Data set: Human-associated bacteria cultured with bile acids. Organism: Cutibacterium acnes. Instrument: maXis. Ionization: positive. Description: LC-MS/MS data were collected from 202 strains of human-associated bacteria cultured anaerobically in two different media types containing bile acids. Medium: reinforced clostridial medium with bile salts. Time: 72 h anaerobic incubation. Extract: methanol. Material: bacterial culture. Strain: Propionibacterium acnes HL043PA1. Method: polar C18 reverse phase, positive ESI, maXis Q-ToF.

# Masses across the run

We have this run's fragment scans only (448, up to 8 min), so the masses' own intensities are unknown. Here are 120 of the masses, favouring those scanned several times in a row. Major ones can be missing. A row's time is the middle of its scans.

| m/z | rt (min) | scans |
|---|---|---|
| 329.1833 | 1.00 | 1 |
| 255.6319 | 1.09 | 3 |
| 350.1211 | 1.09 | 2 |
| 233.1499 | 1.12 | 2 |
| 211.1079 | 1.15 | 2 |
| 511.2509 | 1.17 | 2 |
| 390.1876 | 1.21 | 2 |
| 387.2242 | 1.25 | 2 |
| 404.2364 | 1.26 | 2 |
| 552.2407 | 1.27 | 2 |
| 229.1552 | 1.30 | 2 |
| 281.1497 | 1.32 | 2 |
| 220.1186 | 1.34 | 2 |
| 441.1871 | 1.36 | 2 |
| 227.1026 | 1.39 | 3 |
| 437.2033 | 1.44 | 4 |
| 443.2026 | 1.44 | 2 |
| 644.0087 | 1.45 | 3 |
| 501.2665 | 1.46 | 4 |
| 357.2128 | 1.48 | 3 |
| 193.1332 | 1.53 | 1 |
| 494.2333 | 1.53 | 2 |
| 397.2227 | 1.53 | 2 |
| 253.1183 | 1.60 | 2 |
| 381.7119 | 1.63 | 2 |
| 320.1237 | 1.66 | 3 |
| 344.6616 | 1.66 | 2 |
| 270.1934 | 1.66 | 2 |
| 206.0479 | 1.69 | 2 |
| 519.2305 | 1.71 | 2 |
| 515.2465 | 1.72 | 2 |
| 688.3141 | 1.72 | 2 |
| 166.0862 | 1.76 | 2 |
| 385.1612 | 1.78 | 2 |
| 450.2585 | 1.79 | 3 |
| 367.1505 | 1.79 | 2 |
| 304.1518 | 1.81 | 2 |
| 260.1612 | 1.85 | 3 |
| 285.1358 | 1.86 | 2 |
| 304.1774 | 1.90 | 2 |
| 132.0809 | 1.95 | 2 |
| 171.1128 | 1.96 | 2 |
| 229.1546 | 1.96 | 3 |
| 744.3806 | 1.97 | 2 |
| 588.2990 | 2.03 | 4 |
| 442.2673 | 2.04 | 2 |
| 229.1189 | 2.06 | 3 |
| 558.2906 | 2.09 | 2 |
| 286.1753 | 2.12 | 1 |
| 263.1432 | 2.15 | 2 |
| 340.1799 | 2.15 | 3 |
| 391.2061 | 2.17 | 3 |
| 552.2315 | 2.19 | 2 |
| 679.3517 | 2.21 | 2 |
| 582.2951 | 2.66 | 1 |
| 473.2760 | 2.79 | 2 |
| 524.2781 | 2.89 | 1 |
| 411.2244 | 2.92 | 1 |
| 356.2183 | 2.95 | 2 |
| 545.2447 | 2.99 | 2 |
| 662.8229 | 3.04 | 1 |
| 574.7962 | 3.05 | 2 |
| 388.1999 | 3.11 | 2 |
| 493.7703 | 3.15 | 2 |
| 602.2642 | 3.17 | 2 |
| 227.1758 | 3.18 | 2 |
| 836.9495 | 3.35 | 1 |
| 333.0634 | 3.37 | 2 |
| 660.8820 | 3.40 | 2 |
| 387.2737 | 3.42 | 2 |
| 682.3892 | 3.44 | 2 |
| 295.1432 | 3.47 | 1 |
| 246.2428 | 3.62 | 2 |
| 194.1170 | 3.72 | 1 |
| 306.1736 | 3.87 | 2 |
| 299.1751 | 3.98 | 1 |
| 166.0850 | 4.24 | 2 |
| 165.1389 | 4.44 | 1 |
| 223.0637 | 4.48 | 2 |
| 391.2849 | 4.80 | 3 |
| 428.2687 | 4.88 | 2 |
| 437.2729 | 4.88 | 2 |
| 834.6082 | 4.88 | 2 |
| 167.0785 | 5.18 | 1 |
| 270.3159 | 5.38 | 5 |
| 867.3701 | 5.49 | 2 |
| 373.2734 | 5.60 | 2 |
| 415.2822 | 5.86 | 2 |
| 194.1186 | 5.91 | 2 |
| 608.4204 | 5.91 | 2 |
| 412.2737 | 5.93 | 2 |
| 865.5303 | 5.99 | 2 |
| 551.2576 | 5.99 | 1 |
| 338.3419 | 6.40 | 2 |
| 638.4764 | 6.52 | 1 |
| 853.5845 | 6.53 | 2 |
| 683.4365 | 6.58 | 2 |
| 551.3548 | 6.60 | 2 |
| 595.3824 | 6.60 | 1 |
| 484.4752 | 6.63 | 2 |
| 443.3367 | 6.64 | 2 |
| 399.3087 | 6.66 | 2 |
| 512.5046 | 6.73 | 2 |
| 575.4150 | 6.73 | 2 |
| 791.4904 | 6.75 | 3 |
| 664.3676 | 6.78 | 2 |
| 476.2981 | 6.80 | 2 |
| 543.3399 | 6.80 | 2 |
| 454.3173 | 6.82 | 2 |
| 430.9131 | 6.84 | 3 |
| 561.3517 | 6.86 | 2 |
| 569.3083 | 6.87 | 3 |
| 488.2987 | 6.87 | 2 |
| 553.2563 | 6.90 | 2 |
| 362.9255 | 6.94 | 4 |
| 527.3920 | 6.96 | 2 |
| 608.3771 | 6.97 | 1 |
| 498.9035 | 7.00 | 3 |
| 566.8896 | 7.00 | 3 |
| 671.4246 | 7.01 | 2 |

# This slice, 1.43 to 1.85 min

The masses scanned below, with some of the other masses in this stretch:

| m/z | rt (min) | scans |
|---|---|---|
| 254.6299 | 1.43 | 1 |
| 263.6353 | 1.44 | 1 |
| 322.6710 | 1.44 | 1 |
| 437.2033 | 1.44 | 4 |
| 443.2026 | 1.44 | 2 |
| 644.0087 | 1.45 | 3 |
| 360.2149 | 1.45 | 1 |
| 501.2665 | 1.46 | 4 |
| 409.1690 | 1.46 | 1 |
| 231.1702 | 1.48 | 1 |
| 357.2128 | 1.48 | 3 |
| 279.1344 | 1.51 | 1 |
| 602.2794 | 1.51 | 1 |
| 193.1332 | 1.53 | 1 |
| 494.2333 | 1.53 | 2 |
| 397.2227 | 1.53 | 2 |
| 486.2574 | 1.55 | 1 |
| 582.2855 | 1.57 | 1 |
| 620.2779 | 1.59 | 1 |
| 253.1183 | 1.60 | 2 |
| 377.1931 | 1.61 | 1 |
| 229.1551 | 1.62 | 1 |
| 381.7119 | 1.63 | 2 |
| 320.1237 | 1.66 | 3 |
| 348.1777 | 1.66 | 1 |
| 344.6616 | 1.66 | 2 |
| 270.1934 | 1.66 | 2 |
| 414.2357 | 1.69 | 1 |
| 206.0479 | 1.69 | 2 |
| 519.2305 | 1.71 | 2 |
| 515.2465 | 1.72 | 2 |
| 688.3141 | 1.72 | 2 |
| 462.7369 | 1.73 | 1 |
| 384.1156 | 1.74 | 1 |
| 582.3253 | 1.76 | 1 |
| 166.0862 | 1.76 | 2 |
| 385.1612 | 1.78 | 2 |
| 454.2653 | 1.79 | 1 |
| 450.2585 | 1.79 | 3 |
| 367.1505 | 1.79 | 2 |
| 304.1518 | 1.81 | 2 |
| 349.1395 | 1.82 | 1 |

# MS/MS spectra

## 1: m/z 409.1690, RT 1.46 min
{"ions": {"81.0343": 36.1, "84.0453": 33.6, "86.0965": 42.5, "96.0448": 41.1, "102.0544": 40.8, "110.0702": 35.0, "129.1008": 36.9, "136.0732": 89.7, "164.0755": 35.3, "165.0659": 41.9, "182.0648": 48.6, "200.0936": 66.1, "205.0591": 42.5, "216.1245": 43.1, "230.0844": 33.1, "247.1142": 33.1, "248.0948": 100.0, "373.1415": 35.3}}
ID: Small ions: 102.0544 C4H8NO2+, 96.0448 C5H6NO+, 86.0965 C5H12N+, 84.0453 C4H6NO+, 81.0343 C5H5O+.

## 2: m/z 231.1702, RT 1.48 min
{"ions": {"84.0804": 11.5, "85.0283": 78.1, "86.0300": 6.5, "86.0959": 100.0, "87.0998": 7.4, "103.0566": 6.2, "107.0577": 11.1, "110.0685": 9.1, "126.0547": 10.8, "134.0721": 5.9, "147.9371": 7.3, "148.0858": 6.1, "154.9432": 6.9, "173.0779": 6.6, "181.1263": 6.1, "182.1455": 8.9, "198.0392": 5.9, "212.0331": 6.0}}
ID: C11H23N2O3+; most likely C11H22N2O3 as [M+H]+. No structure assigned. Class: Carboxylic acids and derivatives.
Peaks:
  126.0547 = C6H8NO2+
  86.0959 = C5H12N+
  85.0283 = C4H5O2+
  84.0804 = C5H10N+

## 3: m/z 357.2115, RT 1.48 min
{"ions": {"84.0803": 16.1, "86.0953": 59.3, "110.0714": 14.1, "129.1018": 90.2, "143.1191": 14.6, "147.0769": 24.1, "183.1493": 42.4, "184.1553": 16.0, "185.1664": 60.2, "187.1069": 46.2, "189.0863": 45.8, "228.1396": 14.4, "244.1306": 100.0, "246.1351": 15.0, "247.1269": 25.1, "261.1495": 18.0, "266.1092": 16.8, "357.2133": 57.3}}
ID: C16H29N4O5+; most likely C16H28N4O5 as [M+H]+. No structure assigned. This scan alone may not settle the call.
Peaks:
  357.2133 = precursor
  228.1396 = C15H18NO+
  189.0863 = C7H13N2O4+
  187.1069 = C8H15N2O3+
  183.1493 = C10H19N2O+
  147.0769 = C5H11N2O3+
  129.1018 = C6H13N2O+
  110.0714 = C5H8N3+
  84.0803 = C5H10N+
Chance of each structure for C16H28N4O5 [M+H]+:
  Ile-Pro-Gln, CCC(C)C(N)C(=O)N1CCCC1C(=O)NC(CCC(N)=O)C(=O)O, p=28%
  Leu-Pro-Gln, CC(C)CC(N)C(=O)N1CCCC1C(=O)NC(CCC(N)=O)C(=O)O, p=14%
  something else, p=58%

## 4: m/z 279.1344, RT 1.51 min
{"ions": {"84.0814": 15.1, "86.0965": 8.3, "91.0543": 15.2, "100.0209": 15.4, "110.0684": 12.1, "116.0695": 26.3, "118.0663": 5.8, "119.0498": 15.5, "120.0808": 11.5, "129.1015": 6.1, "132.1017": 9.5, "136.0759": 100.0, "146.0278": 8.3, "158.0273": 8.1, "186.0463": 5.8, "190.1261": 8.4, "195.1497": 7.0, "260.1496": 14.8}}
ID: C14H19N2O4+; most likely C14H18N2O4 as [M+H]+. No structure assigned. Class: Carboxylic acids and derivatives.
Peaks:
  195.1497 = C11H19N2O+
  136.0759 = C8H10NO+
  132.1017 = C6H14NO2+
  129.1015 = C6H13N2O+
  120.0808 = C8H10N+
  119.0498 = C8H7O+
  91.0543 = C7H7+
  86.0965 = C5H12N+
  84.0814 = C5H10N+

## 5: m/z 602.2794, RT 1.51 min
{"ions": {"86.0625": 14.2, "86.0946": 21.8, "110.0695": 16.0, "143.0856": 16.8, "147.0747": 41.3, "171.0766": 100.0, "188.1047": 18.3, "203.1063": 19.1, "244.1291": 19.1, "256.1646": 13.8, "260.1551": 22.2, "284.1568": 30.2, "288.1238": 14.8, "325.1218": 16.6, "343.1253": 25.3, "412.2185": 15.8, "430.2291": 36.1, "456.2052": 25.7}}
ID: C24H40N7O11+; most likely C24H39N7O11 as [M+H]+. No structure assigned. This scan alone may not settle the call.
Peaks:
  456.2052 = C14H30N7O10+
  284.1568 = C8H22N5O6+
  256.1646 = C12H22N3O3+
  203.1063 = C13H15O2+
  171.0766 = C7H11N2O3+
  143.0856 = C11H11+

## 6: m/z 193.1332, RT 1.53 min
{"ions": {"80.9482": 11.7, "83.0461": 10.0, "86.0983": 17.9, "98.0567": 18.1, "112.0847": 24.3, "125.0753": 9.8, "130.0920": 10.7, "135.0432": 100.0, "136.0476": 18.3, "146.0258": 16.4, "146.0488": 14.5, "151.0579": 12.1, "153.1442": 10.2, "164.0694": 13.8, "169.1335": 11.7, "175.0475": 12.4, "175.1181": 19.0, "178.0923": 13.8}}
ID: Ion formula probably C11H17N2O+. Some main peaks are unassigned, so the spectrum may be mixed.

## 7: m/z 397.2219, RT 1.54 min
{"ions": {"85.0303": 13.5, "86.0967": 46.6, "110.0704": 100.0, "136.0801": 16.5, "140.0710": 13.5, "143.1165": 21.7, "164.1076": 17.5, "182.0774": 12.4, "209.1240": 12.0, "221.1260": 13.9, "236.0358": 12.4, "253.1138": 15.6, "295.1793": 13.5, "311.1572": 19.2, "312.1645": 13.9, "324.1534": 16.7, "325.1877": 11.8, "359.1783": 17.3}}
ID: Ion formula probably C17H29N6O5+. This scan alone may not settle the call.
Peaks:
  325.1877 = C15H25N4O4+
  311.1572 = C13H21N5O4+•
  209.1240 = C6H17N4O4+
  182.0774 = C4H12N3O5+
  164.1076 = C10H14NO+
  140.0710 = C7H10NO2+
  110.0704 = C5H8N3+
  86.0967 = C5H12N+

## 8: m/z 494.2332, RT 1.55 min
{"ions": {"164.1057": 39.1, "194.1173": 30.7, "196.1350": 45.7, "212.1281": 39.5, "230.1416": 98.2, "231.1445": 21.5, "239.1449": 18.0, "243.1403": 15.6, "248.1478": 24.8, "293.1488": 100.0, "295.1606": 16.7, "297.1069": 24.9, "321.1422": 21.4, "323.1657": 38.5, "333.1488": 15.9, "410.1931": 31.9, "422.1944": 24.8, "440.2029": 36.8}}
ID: Ion formula probably C20H36N3O11+. This scan alone may not settle the call.
Peaks:
  440.2029 = C20H30N3O8+
  422.1944 = C20H28N3O7+
  410.1931 = C19H28N3O7+
  333.1488 = C10H25N2O10+
  248.1478 = C11H22NO5+
  230.1416 = C14H18N2O+•
  212.1281 = C11H18NO3+
  194.1173 = C11H16NO2+

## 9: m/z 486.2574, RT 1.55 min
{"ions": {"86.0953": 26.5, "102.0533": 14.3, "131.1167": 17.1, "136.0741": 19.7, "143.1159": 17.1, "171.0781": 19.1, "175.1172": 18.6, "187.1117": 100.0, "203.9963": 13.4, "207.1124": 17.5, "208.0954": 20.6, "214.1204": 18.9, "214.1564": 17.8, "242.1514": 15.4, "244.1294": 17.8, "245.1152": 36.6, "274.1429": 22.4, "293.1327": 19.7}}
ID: Ion formula probably C21H36N5O8+. This scan alone may not settle the call.
Peaks:
  274.1429 = C16H20NO3+
  245.1152 = C13H15N3O2+•
  244.1294 = C10H18N3O4+
  208.0954 = C9H12N4O2+•
  207.1124 = C11H15N2O2+
  187.1117 = C13H15O+
  171.0781 = C10H9N3+•
  136.0741 = C6H8N4+•

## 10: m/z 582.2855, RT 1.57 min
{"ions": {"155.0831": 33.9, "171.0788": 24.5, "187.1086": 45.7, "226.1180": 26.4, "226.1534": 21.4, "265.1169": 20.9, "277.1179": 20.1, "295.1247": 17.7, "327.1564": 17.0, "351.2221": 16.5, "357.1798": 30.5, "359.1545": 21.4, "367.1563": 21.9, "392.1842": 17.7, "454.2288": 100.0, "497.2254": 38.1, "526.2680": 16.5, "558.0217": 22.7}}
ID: Ion formula probably C25H40N7O9+. This scan alone may not settle the call.
Peaks:
  497.2254 = C22H33N4O9+
  454.2288 = C20H32N5O7+
  367.1563 = C11H23N6O8+
  357.1798 = C20H25N2O4+
  295.1247 = C9H19N4O7+
  277.1179 = C14H17N2O4+
  226.1534 = C9H18N6O+•
  226.1180 = C10H16N3O3+
  187.1086 = C8H15N2O3+
  171.0788 = C10H9N3+•

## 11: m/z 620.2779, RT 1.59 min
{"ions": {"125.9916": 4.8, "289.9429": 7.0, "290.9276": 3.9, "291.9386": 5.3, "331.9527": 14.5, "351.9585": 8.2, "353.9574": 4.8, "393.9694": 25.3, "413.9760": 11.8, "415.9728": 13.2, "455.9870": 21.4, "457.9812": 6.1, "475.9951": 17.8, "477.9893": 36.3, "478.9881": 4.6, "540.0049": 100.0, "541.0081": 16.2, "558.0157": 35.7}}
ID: The ion is C25H42N5O13+. This scan alone may not settle the call. Some main peaks are unassigned, so the spectrum may be mixed.

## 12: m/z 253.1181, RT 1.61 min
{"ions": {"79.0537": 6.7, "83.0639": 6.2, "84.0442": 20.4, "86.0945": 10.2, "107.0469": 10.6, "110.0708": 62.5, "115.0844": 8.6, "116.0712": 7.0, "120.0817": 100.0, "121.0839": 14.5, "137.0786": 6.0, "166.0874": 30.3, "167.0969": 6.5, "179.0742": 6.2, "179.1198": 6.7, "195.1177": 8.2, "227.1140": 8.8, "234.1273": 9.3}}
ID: [M+H]+ of C12H16N2O4; probably Ser-phe, NC(CO)C(=O)NC(Cc1ccccc1)C(=O)O or a near isomer.

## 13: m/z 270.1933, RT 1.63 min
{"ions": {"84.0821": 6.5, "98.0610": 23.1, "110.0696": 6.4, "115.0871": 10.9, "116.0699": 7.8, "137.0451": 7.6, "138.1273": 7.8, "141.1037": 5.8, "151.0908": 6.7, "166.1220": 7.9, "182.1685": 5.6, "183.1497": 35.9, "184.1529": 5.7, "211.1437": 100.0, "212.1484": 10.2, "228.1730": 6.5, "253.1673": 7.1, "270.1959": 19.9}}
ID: Tentatively cyclo(L-Leu-Arg), CC(C)CC1NC(=O)C(CCCNC(=N)N)NC1=O or a related isomer (C12H23N5O2, [M+H]+). Class: Carboxylic acids and derivatives.
Peaks:
  253.1673 = C12H21N4O2+
  211.1437 = C11H19N2O2+
  183.1497 = C10H19N2O+
  166.1220 = C10H16NO+
  138.1273 = C9H16N+
  137.0451 = C5H5N4O+
  116.0699 = C5H10NO2+
  115.0871 = C5H11N2O+
  98.0610 = C5H8NO+
Chance of each structure for C12H23N5O2 [M+H]+:
  cyclo(L-Leu-Arg), CC(C)CC1NC(=O)C(CCCNC(=N)N)NC1=O, p=43%
  CCC(C)C1NC(=O)C(CCCNC(=N)N)NC1=O (in silico), p=6%
  something else, p=51%

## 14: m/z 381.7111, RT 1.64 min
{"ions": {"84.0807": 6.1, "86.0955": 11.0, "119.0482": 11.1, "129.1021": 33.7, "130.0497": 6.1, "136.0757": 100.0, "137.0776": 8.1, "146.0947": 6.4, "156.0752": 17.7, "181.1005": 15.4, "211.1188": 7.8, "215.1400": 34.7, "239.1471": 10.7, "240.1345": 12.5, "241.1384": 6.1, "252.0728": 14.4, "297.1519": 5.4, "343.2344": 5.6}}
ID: Small ions: 130.0497 C5H8NO3+, 86.0955 C5H12N+, 84.0807 C5H10N+.

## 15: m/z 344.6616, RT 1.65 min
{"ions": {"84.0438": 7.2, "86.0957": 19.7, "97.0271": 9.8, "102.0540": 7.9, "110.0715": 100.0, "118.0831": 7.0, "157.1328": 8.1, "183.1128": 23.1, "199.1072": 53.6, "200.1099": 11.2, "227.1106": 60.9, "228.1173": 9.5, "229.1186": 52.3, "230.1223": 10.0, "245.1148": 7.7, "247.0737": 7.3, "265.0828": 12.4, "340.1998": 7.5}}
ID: Small ions: 102.0540 C4H8NO2+, 86.0957 C5H12N+, 84.0438 C4H6NO+.

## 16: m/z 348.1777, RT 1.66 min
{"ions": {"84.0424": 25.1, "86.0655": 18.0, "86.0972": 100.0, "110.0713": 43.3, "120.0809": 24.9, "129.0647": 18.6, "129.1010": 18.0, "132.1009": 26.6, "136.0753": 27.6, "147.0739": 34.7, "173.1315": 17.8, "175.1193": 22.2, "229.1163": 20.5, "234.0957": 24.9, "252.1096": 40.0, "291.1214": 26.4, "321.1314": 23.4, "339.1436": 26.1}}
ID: Ion formula probably C14H26N3O7+. This scan alone may not settle the call.
Peaks:
  252.1096 = C12H16N2O4+•
  234.0957 = C9H16NO6+
  173.1315 = C13H17+
  136.0753 = C8H10NO+
  132.1009 = C6H14NO2+
  120.0809 = C8H10N+
  110.0713 = C5H8N3+
  86.0972 = C5H12N+

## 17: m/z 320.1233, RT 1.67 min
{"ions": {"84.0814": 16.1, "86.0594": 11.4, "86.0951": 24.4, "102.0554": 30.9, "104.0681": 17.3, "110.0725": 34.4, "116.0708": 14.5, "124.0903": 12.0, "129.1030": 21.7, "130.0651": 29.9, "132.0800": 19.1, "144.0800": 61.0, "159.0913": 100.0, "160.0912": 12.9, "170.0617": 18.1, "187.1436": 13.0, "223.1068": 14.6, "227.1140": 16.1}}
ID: C15H18N3O5+; most likely C15H17N3O5 as [M+H]+. No structure assigned. Class: Carboxylic acids and derivatives.
Peaks:
  223.1068 = C11H15N2O3+
  159.0913 = C10H11N2+
  144.0800 = C10H10N+
  132.0800 = C9H10N+
  130.0651 = C9H8N+
  129.1030 = C6H13N2O+
  116.0708 = C5H10NO2+
  102.0554 = C4H8NO2+
  86.0594 = C4H8NO+
  84.0814 = C5H10N+
Chance of each structure for C15H17N3O5 [M+H]+:
  Tryptophyl-Aspartate, NC(Cc1c[nH]c2ccccc12)C(=O)NC(CC(=O)O)C(=O)O, p=38%
  aspartyltryptophan, NC(CC(=O)O)C(=O)NC(Cc1c[nH]c2ccccc12)C(=O)O, p=5%
  something else, p=57%

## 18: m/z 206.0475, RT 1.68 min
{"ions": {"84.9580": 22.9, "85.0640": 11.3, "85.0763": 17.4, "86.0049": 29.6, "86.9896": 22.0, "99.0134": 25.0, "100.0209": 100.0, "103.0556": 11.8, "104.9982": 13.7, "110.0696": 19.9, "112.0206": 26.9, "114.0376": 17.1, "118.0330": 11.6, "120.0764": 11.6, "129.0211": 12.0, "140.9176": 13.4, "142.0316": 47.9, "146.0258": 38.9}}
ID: C7H12NO4S+; most likely C7H11NO4S as [M+H]+. No structure assigned. This scan alone may not settle the call.
Peaks:
  142.0316 = C6H8NOS+
  118.0330 = C4H8NOS+
  114.0376 = C5H8NS+
  112.0206 = C5H6NS+
  100.0209 = C4H6NS+
  86.9896 = C3H3OS+
  86.0049 = C3H4NS+
  85.0640 = C5H9O+
Chance of each structure for C7H11NO4S [M+H]+:
  Dacisteine, CC(=O)NC(CSC(C)=O)C(=O)O, p=5%
  Telmesteine, CCOC(=O)N1CSCC1C(=O)O, p=3%
  dimethyl 1,3-thiazolidine-2,4-dicarboxylate, COC(=O)C1CSC(C(=O)OC)N1, p=3%
  something else, p=89%

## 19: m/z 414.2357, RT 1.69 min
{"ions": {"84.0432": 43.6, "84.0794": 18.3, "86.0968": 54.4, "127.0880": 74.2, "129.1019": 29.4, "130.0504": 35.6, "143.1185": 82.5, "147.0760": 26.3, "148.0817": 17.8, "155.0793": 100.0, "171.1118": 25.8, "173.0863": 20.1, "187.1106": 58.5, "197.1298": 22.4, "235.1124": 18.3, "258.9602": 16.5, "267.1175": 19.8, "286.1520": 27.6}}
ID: Ion formula probably C18H32N5O6+. This scan alone may not settle the call.
Peaks:
  286.1520 = C11H20N5O4+
  155.0793 = C5H9N5O+•
  147.0760 = C5H11N2O3+
  143.1185 = C7H15N2O+
  130.0504 = C5H8NO3+
  129.1019 = C6H13N2O+
  86.0968 = C5H12N+

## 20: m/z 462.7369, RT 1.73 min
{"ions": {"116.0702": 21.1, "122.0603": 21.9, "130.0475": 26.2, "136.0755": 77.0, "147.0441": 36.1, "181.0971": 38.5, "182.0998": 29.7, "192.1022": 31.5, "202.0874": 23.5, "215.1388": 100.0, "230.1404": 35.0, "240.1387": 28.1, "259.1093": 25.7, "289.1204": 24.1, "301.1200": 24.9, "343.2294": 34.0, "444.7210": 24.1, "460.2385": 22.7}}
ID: Small ions: 122.0603 C7H8NO+, 116.0702 C5H10NO2+.

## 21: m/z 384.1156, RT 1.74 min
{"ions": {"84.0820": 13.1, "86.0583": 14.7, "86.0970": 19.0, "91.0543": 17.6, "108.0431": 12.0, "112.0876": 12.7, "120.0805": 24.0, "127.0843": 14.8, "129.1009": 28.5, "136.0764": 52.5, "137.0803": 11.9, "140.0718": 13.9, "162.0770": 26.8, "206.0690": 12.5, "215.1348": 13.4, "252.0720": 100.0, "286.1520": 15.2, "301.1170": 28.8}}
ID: [M+H]+ of C14H17N5O8; best candidate, uncertain: S-N6-succinyladenosine, O=C(O)CC(Nc1ncnc2c1ncn2C1OC(CO)C(O)C1O)C(=O)O.
Peaks:
  252.0720 = C9H10N5O4+
  206.0690 = C10H10N2O3+•
  136.0764 = C8H10NO+
  120.0805 = C8H10N+
  112.0876 = C5H10N3+
  108.0431 = C4H4N4+•
  91.0543 = C7H7+
  86.0970 = C5H12N+
Chance of each structure for C14H17N5O8 [M+H]+:
  S-N6-succinyladenosine, O=C(O)CC(Nc1ncnc2c1ncn2C1OC(CO)C(O)C1O)C(=O)O, p=65%
  something else, p=35%

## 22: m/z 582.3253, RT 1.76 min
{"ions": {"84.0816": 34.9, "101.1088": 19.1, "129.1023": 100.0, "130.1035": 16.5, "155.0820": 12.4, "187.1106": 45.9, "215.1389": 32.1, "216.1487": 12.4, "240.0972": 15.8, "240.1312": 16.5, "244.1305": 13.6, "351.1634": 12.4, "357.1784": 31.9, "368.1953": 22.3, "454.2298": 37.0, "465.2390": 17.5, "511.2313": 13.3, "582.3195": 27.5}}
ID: C26H44N7O8+; most likely C26H43N7O8 as [M+H]+. No structure assigned.
Peaks:
  582.3195 = precursor
  465.2390 = C25H31N5O4+•
  454.2298 = C20H32N5O7+
  368.1953 = C18H28N2O6+•
  351.1634 = C11H23N6O7+
  240.1312 = C6H18N5O5+
  240.0972 = C10H14N3O4+
  216.1487 = C13H18N3+
  215.1389 = C10H19N2O3+
  155.0820 = C7H11N2O2+
  129.1023 = C6H13N2O+
  84.0816 = C5H10N+
Chance of each structure for C26H43N7O8 [M+H]+:
  CC(C)C(NC(=O)C1CCCN1C(=O)C(CCCCN)NC(=O)C(CCC(N)=O)NC(=O)C1CCC(=O)N1)C(=O)O (in silico), p=14%
  something else, p=86%

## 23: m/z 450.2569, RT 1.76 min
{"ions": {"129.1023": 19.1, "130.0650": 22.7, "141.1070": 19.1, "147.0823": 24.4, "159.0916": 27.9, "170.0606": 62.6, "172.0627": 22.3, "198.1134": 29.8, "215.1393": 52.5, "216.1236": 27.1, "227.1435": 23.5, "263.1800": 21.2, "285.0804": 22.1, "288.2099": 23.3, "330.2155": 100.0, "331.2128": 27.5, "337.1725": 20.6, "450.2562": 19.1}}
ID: Small ions: 159.0916 C10H11N2+, 130.0650 C9H8N+.

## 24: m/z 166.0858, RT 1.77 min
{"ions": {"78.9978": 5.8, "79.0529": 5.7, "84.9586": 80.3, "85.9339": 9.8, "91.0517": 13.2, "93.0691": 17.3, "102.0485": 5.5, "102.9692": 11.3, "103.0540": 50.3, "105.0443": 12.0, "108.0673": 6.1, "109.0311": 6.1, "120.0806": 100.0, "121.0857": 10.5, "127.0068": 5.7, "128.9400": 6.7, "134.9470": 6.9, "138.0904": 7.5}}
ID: [M+H]+ of C9H11NO2; best candidate, uncertain: Phenylalanine, NC(Cc1ccccc1)C(=O)O.
Peaks:
  138.0904 = C8H12NO+
  120.0806 = C8H10N+
  103.0540 = C8H7+
  93.0691 = C7H9+
Chance of each structure for C9H11NO2 [M+H]+:
  Phenylalanine, NC(Cc1ccccc1)C(=O)O, p=54%
  something else, p=46%

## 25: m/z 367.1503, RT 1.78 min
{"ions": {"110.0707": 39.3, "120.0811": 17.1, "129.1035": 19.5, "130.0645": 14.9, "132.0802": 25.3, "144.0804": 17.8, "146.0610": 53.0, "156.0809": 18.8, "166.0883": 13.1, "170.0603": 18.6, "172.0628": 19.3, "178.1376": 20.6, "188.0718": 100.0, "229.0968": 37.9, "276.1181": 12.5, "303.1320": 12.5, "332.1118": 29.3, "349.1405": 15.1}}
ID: Ion formula probably C17H23N2O7+.
Peaks:
  349.1405 = C17H21N2O6+
  332.1118 = C17H18NO6+
  229.0968 = C13H13N2O2+
  172.0628 = C10H8N2O+•
  170.0603 = C11H8NO+
  156.0809 = C11H10N+
  146.0610 = C9H8NO+
  144.0804 = C10H10N+
  132.0802 = C9H10N+
  130.0645 = C9H8N+
  120.0811 = C8H10N+

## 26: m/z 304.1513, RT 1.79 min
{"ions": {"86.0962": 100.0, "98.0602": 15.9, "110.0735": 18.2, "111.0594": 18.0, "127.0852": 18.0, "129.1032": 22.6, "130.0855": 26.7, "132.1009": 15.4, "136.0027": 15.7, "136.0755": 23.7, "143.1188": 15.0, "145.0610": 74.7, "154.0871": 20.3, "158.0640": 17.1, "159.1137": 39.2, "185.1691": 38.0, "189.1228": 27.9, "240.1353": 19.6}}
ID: The ion is C12H22N3O6+. This scan alone may not settle the call.
Peaks:
  240.1353 = C11H18N3O3+
  189.1228 = C8H17N2O3+
  159.1137 = C7H15N2O2+
  154.0871 = C8H12NO2+
  145.0610 = C5H9N2O3+
  143.1188 = C7H15N2O+
  136.0755 = C8H10NO+
  132.1009 = C6H14NO2+
  130.0855 = C6H12NO2+
  98.0602 = C5H8NO+
  86.0962 = C5H12N+
Chance of each structure for C12H21N3O6 [M+H]+:
  Asp-Gly-Leu, CC(C)CC(NC(=O)CNC(=O)C(N)CC(=O)O)C(=O)O, p=17%
  Asp-Gly-Ile, CCC(C)C(NC(=O)CNC(=O)C(N)CC(=O)O)C(=O)O, p=5%
  Gly-Asp-Ile, CCC(C)C(NC(=O)C(CC(=O)O)NC(=O)CN)C(=O)O, p=4%
  Leu-Gly-Asp, CC(C)CC(N)C(=O)NCC(=O)NC(CC(=O)O)C(=O)O, p=3%
  something else, p=71%

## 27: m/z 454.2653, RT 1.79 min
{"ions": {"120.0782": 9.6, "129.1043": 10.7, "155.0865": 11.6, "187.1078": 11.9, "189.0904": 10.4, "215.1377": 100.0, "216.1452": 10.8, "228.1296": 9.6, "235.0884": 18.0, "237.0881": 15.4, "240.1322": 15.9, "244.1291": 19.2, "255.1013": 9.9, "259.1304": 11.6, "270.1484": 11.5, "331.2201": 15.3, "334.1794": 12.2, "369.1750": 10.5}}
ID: C21H36N5O6+; most likely C21H35N5O6 as [M+H]+. No structure assigned. Class: Polypeptides. This scan alone may not settle the call.
Peaks:
  369.1750 = C16H25N4O6+
  259.1304 = C14H17N3O2+•
  244.1291 = C10H18N3O4+
  237.0881 = C11H13N2O4+
  228.1296 = C5H18N5O5+
  216.1452 = C8H18N5O2+
  189.0904 = C12H13O2+
  187.1078 = C8H15N2O3+
  155.0865 = C12H11+
Chance of each structure for C21H35N5O6 [M+H]+:
  CC(C)C(NC(=O)C1CCCN1C(=O)C(CCCCN)NC(=O)C1CCC(=O)N1)C(=O)O (in silico), p=18%
  something else, p=82%

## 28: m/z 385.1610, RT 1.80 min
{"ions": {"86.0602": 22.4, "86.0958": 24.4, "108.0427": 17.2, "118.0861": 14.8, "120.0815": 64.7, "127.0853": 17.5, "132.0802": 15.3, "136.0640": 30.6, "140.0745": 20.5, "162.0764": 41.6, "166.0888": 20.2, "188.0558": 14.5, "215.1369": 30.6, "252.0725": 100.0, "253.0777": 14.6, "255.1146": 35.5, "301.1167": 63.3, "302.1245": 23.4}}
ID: C17H25N2O8+; most likely C17H24N2O8 as [M+H]+. No structure assigned.
Peaks:
  302.1245 = C13H20NO7+
  301.1167 = C16H17N2O4+
  252.0725 = C8H14NO8+
  188.0558 = C7H10NO5+
  162.0764 = C6H12NO4+
  136.0640 = C7H8N2O+•
  132.0802 = C9H10N+
  120.0815 = C8H10N+
  118.0861 = C5H12NO2+
  86.0958 = C5H12N+
  86.0602 = C4H8NO+
Chance of each structure for C17H24N2O8 [M+H]+:
  O=C(CNCC(=O)C(O)C(O)C(O)CO)NC(Cc1ccccc1)C(=O)O (in silico), p=17%
  something else, p=83%

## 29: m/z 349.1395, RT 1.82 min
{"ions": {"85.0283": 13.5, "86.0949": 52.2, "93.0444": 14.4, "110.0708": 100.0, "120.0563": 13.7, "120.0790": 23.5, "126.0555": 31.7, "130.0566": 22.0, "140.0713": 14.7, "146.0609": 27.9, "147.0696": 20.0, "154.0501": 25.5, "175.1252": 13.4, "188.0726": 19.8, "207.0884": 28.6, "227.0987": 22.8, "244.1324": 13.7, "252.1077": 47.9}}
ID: The ion is C17H21N2O6+. This scan alone may not settle the call.

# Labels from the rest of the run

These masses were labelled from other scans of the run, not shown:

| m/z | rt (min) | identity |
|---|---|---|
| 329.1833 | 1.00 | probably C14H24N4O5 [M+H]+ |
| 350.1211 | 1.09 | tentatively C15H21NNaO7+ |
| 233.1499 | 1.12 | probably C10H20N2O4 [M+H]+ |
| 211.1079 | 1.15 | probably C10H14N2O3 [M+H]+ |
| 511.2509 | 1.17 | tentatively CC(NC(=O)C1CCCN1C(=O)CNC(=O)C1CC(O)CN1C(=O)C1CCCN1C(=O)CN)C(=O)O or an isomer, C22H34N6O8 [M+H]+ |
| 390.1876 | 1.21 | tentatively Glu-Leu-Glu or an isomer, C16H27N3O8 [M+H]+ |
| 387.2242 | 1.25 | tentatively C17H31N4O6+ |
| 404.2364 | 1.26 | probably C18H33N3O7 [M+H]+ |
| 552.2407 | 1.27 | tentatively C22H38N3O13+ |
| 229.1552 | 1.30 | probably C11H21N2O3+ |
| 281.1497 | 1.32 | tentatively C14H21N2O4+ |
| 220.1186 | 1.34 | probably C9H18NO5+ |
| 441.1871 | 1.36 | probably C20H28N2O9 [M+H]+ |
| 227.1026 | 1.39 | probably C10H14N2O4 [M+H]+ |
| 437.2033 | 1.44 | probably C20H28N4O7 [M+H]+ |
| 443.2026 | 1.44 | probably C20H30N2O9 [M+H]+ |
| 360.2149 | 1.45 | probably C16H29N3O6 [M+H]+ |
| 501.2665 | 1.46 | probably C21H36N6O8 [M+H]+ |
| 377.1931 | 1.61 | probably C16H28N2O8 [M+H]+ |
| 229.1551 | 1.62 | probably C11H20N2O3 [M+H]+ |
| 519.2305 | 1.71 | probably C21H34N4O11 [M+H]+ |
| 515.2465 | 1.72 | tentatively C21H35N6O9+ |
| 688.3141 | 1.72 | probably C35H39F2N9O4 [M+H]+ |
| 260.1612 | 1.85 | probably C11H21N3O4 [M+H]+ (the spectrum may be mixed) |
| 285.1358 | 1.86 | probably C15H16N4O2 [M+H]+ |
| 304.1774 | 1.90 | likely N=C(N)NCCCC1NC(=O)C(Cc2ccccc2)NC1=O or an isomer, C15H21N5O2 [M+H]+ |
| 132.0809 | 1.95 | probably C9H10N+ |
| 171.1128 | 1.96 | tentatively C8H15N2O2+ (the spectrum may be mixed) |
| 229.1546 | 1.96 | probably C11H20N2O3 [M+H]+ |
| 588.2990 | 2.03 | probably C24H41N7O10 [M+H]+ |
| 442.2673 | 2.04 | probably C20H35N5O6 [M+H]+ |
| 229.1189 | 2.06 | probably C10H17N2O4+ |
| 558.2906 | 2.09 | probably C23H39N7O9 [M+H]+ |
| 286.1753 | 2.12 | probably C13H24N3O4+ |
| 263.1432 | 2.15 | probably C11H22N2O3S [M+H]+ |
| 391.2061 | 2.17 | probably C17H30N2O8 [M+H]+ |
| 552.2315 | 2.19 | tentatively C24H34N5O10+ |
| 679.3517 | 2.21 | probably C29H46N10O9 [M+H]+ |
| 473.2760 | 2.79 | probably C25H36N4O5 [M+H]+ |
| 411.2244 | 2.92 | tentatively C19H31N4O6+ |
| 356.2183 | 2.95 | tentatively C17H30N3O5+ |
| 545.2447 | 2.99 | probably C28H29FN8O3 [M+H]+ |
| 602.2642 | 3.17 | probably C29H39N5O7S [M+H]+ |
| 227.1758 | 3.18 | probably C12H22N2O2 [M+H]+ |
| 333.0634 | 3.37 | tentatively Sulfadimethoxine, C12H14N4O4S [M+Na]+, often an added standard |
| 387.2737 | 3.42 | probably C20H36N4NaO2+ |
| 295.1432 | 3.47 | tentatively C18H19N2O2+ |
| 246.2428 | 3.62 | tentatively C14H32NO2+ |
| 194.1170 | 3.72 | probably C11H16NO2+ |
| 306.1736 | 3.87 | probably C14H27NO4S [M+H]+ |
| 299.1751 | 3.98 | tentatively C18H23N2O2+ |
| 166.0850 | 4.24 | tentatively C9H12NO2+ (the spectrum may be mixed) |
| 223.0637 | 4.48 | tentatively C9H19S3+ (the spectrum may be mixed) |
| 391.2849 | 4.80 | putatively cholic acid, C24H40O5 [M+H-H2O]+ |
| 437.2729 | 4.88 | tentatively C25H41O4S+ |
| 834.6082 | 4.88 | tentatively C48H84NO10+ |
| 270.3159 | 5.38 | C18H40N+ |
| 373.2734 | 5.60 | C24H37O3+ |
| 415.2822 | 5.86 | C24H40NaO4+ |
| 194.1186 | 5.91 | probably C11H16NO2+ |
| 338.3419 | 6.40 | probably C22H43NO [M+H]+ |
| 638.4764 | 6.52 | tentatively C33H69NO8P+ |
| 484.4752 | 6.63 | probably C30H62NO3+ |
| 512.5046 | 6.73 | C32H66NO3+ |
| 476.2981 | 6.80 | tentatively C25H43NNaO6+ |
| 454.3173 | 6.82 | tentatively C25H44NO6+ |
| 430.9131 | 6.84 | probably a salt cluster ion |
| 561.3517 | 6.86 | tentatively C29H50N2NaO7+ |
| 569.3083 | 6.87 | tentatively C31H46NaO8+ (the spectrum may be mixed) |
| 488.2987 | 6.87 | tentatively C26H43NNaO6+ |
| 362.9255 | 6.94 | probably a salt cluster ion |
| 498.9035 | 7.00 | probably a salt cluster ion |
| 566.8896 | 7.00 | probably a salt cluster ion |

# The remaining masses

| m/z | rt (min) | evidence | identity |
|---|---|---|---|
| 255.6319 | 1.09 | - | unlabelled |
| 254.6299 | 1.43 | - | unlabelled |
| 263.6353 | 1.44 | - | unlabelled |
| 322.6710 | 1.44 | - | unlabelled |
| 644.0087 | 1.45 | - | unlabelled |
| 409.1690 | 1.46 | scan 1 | unlabelled |
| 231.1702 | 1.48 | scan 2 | probably C11H22N2O3 [M+H]+ |
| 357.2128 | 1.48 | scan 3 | probably C16H28N4O5 [M+H]+ |
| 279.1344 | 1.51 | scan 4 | probably C14H18N2O4 [M+H]+ |
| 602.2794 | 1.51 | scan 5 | probably C24H39N7O11 [M+H]+ |
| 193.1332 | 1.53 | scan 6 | tentatively C11H17N2O+ (the spectrum may be mixed) |
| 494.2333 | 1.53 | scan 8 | tentatively C20H36N3O11+ |
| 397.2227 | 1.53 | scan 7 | tentatively C17H29N6O5+ |
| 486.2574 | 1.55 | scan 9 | tentatively C21H36N5O8+ |
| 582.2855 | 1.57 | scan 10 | tentatively C25H40N7O9+ |
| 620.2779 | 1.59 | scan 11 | probably C25H42N5O13+ (the spectrum may be mixed) |
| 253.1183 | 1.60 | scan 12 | likely Ser-phe or an isomer, C12H16N2O4 [M+H]+ |
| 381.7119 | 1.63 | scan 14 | unlabelled |
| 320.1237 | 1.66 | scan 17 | probably C15H17N3O5 [M+H]+ |
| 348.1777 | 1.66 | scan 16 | tentatively C14H26N3O7+ |
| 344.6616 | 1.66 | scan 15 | unlabelled |
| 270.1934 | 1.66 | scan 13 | tentatively cyclo(L-Leu-Arg) or an isomer, C12H23N5O2 [M+H]+ |
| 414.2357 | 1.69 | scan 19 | tentatively C18H32N5O6+ |
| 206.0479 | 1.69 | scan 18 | probably C7H11NO4S [M+H]+ |
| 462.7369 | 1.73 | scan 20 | unlabelled |
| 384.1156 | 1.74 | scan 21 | tentatively S-N6-succinyladenosine, C14H17N5O8 [M+H]+ |
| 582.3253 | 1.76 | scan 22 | probably C26H43N7O8 [M+H]+ |
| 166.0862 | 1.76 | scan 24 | tentatively Phenylalanine, C9H11NO2 [M+H]+ |
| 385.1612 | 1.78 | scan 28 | probably C17H24N2O8 [M+H]+ |
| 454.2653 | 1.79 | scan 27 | probably C21H35N5O6 [M+H]+ |
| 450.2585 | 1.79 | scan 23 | unlabelled |
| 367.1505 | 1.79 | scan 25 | tentatively C17H23N2O7+ |
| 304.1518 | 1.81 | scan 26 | probably C12H22N3O6+ |
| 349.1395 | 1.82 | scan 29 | probably C17H21N2O6+ |
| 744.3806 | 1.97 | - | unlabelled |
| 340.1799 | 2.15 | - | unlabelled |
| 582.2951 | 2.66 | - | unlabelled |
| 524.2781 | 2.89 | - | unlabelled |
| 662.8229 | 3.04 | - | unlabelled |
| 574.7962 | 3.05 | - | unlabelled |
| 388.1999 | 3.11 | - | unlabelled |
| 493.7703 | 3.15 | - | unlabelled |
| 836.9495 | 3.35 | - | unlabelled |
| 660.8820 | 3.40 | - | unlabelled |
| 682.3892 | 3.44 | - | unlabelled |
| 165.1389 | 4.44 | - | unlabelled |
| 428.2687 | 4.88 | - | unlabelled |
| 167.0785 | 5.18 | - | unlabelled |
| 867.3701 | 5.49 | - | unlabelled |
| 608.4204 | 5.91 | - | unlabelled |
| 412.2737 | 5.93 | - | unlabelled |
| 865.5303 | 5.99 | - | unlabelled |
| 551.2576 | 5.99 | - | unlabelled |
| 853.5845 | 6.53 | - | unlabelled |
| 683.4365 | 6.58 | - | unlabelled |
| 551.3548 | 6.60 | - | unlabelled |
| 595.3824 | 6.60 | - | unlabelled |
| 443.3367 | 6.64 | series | likely an ethoxylated polymer, one of a series with steps of C2H4O |
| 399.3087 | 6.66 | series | likely an ethoxylated polymer, one of a series with steps of C2H4O |
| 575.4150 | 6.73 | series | likely an ethoxylated polymer, one of a series with steps of C2H4O |
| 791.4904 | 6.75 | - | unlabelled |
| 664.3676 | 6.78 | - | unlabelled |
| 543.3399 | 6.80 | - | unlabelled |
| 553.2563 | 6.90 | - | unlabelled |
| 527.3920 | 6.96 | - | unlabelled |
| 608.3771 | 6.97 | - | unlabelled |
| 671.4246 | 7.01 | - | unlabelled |